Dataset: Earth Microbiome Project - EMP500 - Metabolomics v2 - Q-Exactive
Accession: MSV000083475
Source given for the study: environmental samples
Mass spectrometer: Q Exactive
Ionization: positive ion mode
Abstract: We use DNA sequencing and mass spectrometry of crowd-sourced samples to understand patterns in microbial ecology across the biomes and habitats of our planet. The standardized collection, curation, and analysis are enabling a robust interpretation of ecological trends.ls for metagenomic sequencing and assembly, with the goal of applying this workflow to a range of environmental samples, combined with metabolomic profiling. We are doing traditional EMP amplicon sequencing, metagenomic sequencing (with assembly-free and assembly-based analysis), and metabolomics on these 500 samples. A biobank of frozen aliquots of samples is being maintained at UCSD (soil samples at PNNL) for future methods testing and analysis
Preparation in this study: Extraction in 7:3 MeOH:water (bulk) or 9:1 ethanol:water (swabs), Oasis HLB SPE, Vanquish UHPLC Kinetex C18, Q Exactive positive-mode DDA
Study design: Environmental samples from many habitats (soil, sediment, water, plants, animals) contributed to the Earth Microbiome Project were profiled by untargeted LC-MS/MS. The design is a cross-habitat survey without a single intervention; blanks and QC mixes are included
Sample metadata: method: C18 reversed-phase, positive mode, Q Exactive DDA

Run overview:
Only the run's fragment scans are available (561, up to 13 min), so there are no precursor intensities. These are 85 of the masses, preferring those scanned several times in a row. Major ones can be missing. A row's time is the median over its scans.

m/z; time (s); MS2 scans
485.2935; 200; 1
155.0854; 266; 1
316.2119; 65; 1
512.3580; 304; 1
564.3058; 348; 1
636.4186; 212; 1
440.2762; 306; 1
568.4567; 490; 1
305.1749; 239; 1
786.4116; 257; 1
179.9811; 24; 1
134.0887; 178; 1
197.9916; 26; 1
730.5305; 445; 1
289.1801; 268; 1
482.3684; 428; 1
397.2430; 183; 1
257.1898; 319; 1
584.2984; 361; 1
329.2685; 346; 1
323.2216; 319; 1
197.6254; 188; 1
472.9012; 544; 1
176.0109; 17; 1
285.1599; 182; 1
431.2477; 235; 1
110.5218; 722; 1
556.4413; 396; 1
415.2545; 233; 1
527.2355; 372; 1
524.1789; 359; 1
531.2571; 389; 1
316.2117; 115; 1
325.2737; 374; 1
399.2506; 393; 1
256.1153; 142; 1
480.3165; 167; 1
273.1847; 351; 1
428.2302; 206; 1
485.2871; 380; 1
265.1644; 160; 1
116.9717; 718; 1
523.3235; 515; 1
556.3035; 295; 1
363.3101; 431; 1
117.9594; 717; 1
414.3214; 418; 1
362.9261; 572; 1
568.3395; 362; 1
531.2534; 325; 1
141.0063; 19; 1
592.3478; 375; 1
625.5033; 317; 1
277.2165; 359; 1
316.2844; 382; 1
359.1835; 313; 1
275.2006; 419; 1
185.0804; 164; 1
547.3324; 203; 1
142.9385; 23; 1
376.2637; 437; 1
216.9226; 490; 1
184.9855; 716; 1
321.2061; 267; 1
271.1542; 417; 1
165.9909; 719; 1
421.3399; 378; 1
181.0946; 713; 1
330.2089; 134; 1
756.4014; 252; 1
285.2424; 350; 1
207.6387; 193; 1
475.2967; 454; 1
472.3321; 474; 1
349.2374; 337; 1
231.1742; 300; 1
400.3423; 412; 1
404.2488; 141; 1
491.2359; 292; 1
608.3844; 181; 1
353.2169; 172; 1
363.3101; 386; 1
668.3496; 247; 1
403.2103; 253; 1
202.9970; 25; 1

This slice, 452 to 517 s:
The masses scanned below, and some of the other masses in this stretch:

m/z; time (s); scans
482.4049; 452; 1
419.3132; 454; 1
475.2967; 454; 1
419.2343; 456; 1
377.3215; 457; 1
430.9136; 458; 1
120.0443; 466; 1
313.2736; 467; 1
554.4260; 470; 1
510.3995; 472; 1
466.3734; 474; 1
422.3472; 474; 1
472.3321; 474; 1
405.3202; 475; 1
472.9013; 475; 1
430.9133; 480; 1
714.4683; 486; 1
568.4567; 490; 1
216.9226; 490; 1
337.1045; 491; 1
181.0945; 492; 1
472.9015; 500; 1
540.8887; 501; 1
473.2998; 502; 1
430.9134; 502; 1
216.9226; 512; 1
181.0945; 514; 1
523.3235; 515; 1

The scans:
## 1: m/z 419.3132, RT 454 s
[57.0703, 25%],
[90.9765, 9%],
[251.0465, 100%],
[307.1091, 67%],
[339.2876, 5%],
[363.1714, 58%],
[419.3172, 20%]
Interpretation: Tentative composition C24H44NaO4+. This ion alone may not settle the call. Much of the strong signal is not assigned to this ion.

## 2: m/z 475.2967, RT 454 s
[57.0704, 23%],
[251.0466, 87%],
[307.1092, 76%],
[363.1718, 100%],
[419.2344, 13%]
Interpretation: Tentatively bis(2,4-ditert-butylphenyl) hydrogen phosphate, CC(C)(C)c1ccc(OP(=O)(O)Oc2ccc(C(C)(C)C)cc2C(C)(C)C)c(C(C)(C)C)c1 (C28H43O4P, [M+H]+).
Candidates for C28H43O4P [M+H]+, with the chance of each:
- 0.59 bis(2,4-ditert-butylphenyl) hydrogen phosphate, CC(C)(C)c1ccc(OP(=O)(O)Oc2ccc(C(C)(C)C)cc2C(C)(C)C)c(C(C)(C)C)c1
- 0.41 something else
Peak assignments:
- 419.2344 C24H36O4P+ loss of C4H8
- 363.1718 C20H28O4P+
- 307.1092 C16H20O4P+
- 251.0466 C12H12O4P+
- 57.0704 C4H9+

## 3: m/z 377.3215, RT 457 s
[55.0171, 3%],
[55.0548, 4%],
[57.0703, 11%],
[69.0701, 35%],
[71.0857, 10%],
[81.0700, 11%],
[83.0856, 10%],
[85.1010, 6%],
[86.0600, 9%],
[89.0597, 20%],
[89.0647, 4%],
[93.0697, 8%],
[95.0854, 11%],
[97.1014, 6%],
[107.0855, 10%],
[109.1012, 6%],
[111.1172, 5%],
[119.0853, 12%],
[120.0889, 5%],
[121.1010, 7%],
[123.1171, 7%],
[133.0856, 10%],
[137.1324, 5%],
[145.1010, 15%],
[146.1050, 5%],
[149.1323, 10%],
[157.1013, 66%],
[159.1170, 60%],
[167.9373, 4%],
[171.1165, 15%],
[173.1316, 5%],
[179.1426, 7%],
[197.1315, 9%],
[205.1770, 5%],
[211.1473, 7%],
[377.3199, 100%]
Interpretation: Tentative composition C28H41+. A better scan would help confirm this.
Candidates for C28H44O2 [M+H-2H2O]+, with the chance of each:
- 0.13 5,6-Epoxyergosterol, CC(C)C(C)C=CC(C)C1CCC2C3=CC4OC45CC(O)CCC5(C)C3CCC21C
- 0.03 CC(C)C(C)C=CC(C)C1CCC2C3=CCC4(O)CC(O)CCC4(C)C3=CCC21C (in silico)
- 0.03 CC(C)C(C)C=CC(C)C1CCC2C3=CC(O)C4=CC(O)CCC4(C)C3CCC21C (in silico)
- 0.81 something else
Peak assignments:
- 377.3199 C28H41+ precursor
- 211.1473 C16H19+
- 197.1315 C15H17+
- 173.1316 C13H17+
- 171.1165 C13H15+
- 159.1170 C12H15+
- 157.1013 C12H13+
- 149.1323 C11H17+
- 145.1010 C11H13+
- 137.1324 C10H17+
- 123.1171 C9H15+
- 121.1010 C9H13+
- 119.0853 C9H11+
- 111.1172 C8H15+
- 109.1012 C8H13+
- 107.0855 C8H11+
- 97.1014 C7H13+
- 95.0854 C7H11+
- 93.0697 C7H9+
- 85.1010 C6H13+
- 83.0856 C6H11+
- 81.0700 C6H9+
- 71.0857 C5H11+
- 69.0701 C5H9+
- 57.0703 C4H9+
- 55.0548 C4H7+

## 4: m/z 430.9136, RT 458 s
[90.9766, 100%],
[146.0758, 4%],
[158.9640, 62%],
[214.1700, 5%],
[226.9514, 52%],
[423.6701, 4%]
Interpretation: Likely salt cluster ion.

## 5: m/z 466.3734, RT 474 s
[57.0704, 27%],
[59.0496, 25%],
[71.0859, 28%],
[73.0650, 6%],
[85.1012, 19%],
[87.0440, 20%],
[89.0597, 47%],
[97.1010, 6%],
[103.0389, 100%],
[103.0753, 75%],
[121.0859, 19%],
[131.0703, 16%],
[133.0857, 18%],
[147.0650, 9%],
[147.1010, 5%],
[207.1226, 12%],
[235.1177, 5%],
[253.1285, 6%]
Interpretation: Tentative composition C24H52NO7+.
Candidates for C24H48O7 [M+NH4]+, with the chance of each:
- 0.26 CCCCCCCCCCCCCCOCCOCCOCCOCCOCC(=O)O
- 0.05 CCCCCCCCCCCCOCCOCCOCCOCCOCCOC(C)=O
- 0.69 something else
Peak assignments:
- 253.1285 C10H21O7+
- 235.1177 C10H19O6+
- 207.1226 C9H19O5+
- 147.1010 C7H15O3+
- 147.0650 C6H11O4+
- 131.0703 C6H11O3+
- 121.0859 C5H13O3+
- 103.0753 C5H11O2+
- 103.0389 C4H7O3+
- 97.1010 C7H13+
- 87.0440 C4H7O2+
- 85.1012 C6H13+
- 73.0650 C4H9O+
- 71.0859 C5H11+
- 59.0496 C3H7O+
- 57.0704 C4H9+

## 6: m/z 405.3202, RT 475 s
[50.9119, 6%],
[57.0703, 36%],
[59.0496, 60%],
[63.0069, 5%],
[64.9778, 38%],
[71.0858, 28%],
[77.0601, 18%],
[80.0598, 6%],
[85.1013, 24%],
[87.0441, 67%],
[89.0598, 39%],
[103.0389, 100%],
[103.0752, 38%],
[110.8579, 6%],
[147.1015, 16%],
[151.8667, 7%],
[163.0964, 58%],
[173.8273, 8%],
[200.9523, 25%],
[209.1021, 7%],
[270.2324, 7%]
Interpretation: Tentative composition C22H45O6+. This ion alone may not settle the call.
Peak assignments:
- 209.1021 C8H17O6+
- 163.0964 C7H15O4+
- 147.1015 C7H15O3+
- 103.0752 C5H11O2+
- 103.0389 C4H7O3+
- 87.0441 C4H7O2+
- 85.1013 C6H13+
- 77.0601 C3H9O2+
- 71.0858 C5H11+
- 63.0069 CH3O3+
- 59.0496 C3H7O+
- 57.0703 C4H9+

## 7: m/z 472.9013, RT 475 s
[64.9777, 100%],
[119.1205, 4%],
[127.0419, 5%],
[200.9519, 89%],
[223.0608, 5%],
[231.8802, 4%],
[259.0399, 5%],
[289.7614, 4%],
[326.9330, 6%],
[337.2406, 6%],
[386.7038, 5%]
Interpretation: Likely inorganic or metal-containing ion.

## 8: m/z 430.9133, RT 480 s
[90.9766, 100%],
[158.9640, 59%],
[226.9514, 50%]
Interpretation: Likely salt cluster ion.

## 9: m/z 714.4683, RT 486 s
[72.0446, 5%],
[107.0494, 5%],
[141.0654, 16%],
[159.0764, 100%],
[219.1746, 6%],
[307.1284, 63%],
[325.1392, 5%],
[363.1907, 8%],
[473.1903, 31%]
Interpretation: [M+NH4]+ of C40H60N2O8, probably Antioxidant 697, CC(C)(C)c1cc(CCC(=O)OCCNC(=O)C(=O)NCCOC(=O)CCc2cc(C(C)(C)C)c(O)c(C(C)(C)C)c2)cc(C(C)(C)C)c1O. Likely class: Carboxylic acids and derivatives.
Candidates for C40H60N2O8 [M+NH4]+, with the chance of each:
- 0.84 Antioxidant 697, CC(C)(C)c1cc(CCC(=O)OCCNC(=O)C(=O)NCCOC(=O)CCc2cc(C(C)(C)C)c(O)c(C(C)(C)C)c2)cc(C(C)(C)C)c1O
- 0.16 something else
Peak assignments:
- 473.1903 C24H29N2O8+
- 363.1907 C19H27N2O5+
- 325.1392 C15H21N2O6+
- 307.1284 C15H19N2O5+
- 219.1746 C15H23O+ (*Cc1cc(C(C)(C)C)c(O)c(C(C)(C)C)c1)
- 159.0764 C6H11N2O3+
- 141.0654 C6H9N2O2+
- 107.0494 C7H7O+ hydroxybenzyl
- 72.0446 C3H6NO+

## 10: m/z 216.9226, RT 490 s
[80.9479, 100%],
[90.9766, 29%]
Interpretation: Likely inorganic or metal-containing ion.

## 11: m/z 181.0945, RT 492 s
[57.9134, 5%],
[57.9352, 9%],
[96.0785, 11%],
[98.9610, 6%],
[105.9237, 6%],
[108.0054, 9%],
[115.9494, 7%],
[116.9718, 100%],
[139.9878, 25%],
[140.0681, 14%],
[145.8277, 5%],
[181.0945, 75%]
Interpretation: Tentative composition C7H14N2NaO2+. Much of the strong signal is not assigned to this ion.

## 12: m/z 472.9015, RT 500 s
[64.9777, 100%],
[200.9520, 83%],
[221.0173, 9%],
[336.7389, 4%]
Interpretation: Likely inorganic or metal-containing ion.

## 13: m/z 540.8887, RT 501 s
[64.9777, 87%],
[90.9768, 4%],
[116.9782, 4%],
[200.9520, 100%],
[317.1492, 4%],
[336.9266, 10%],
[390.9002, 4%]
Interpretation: Likely inorganic or metal-containing ion.

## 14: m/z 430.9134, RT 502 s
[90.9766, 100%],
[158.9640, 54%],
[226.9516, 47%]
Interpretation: Likely salt cluster ion.

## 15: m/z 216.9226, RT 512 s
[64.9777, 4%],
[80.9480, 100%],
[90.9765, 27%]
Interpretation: Reads as salt cluster ion (C2H2O4ClNa4+). A better scan would help confirm this.

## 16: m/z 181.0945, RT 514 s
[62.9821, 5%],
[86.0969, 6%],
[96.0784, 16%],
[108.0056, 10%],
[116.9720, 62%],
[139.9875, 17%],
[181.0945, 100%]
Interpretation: Tentative composition C7H14N2NaO2+.

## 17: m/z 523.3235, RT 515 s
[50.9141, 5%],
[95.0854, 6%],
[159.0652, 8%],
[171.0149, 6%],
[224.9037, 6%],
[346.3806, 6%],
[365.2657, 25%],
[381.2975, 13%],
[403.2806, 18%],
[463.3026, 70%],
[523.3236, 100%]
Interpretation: [M+Na]+ of C27H48O8; a weak lead is 2,3-diacetyloxypropyl 12-acetyloxyoctadecanoate, CCCCCCC(CCCCCCCCCCC(=O)OCC(COC(C)=O)OC(C)=O)OC(C)=O or something close to it.
Candidates for C27H48O8 [M+Na]+, with the chance of each:
- 0.37 2,3-diacetyloxypropyl 12-acetyloxyoctadecanoate, CCCCCCC(CCCCCCCCCCC(=O)OCC(COC(C)=O)OC(C)=O)OC(C)=O
- 0.07 1,3-diacetyloxypropan-2-yl 12-acetyloxyoctadecanoate, CCCCCCC(CCCCCCCCCCC(=O)OC(COC(C)=O)COC(C)=O)OC(C)=O
- 0.06 CCCCCCCC(CCCCCCCCCC(=O)OCC(COC(C)=O)OC(C)=O)OC(C)=O
- 0.03 2,3-diacetyloxypropyl 3-acetyloxyoctadecanoate, CCCCCCCCCCCCCCCC(CC(=O)OCC(COC(C)=O)OC(C)=O)OC(C)=O
- 0.47 something else
Peak assignments:
- 523.3236 C27H48NaO8+ precursor
- 463.3026 C25H44NaO6+ loss of C2H4O2
- 403.2806 C23H40NaO4+
- 381.2975 C21H42NaO4+
- 365.2657 C20H38NaO4+
- 159.0652 C7H11O4+
- 95.0854 C7H11+

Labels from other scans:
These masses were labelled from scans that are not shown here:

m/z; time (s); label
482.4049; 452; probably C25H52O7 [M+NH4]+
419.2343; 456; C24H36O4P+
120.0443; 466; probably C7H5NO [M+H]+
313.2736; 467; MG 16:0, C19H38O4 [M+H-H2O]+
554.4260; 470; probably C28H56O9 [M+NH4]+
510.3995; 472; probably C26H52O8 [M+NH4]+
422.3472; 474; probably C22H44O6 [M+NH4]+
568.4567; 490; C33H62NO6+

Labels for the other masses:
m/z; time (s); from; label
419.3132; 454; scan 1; tentatively C24H44NaO4+ (the spectrum may be mixed)
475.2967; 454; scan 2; tentatively bis(2,4-ditert-butylphenyl) hydrogen phosphate, C28H43O4P [M+H]+, usually a lab contaminant
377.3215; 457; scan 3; tentatively C28H41+
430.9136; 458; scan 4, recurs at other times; probably a salt cluster ion (perhaps background, or a peak's tail)
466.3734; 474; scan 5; tentatively C24H52NO7+
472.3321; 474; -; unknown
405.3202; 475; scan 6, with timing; probably [M+H]+ of the molecule that gives 422.3472 (C22H44O6)
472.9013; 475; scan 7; probably an inorganic or metal-containing ion
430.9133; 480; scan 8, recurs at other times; probably a salt cluster ion (perhaps background, or a peak's tail)
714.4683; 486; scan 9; likely Antioxidant 697, C40H60N2O8 [M+NH4]+, usually a lab contaminant
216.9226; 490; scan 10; probably an inorganic or metal-containing ion
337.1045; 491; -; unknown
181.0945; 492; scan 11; tentatively C7H14N2NaO2+ (the spectrum may be mixed)
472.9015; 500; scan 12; probably an inorganic or metal-containing ion
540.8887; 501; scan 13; probably an inorganic or metal-containing ion
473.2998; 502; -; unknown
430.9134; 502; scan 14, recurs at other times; probably a salt cluster ion (perhaps background, or a peak's tail)
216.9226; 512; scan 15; probably a salt cluster ion
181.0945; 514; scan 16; tentatively C7H14N2NaO2+
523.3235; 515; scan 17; tentatively 2,3-diacetyloxypropyl 12-acetyloxyoctadecanoate or an isomer, C27H48O8 [M+Na]+

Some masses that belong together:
- At 474 s, 2 masses probably come from one molecule, C22H44O6: 422.3472 [M+NH4]+ and 405.3202 [M+H]+.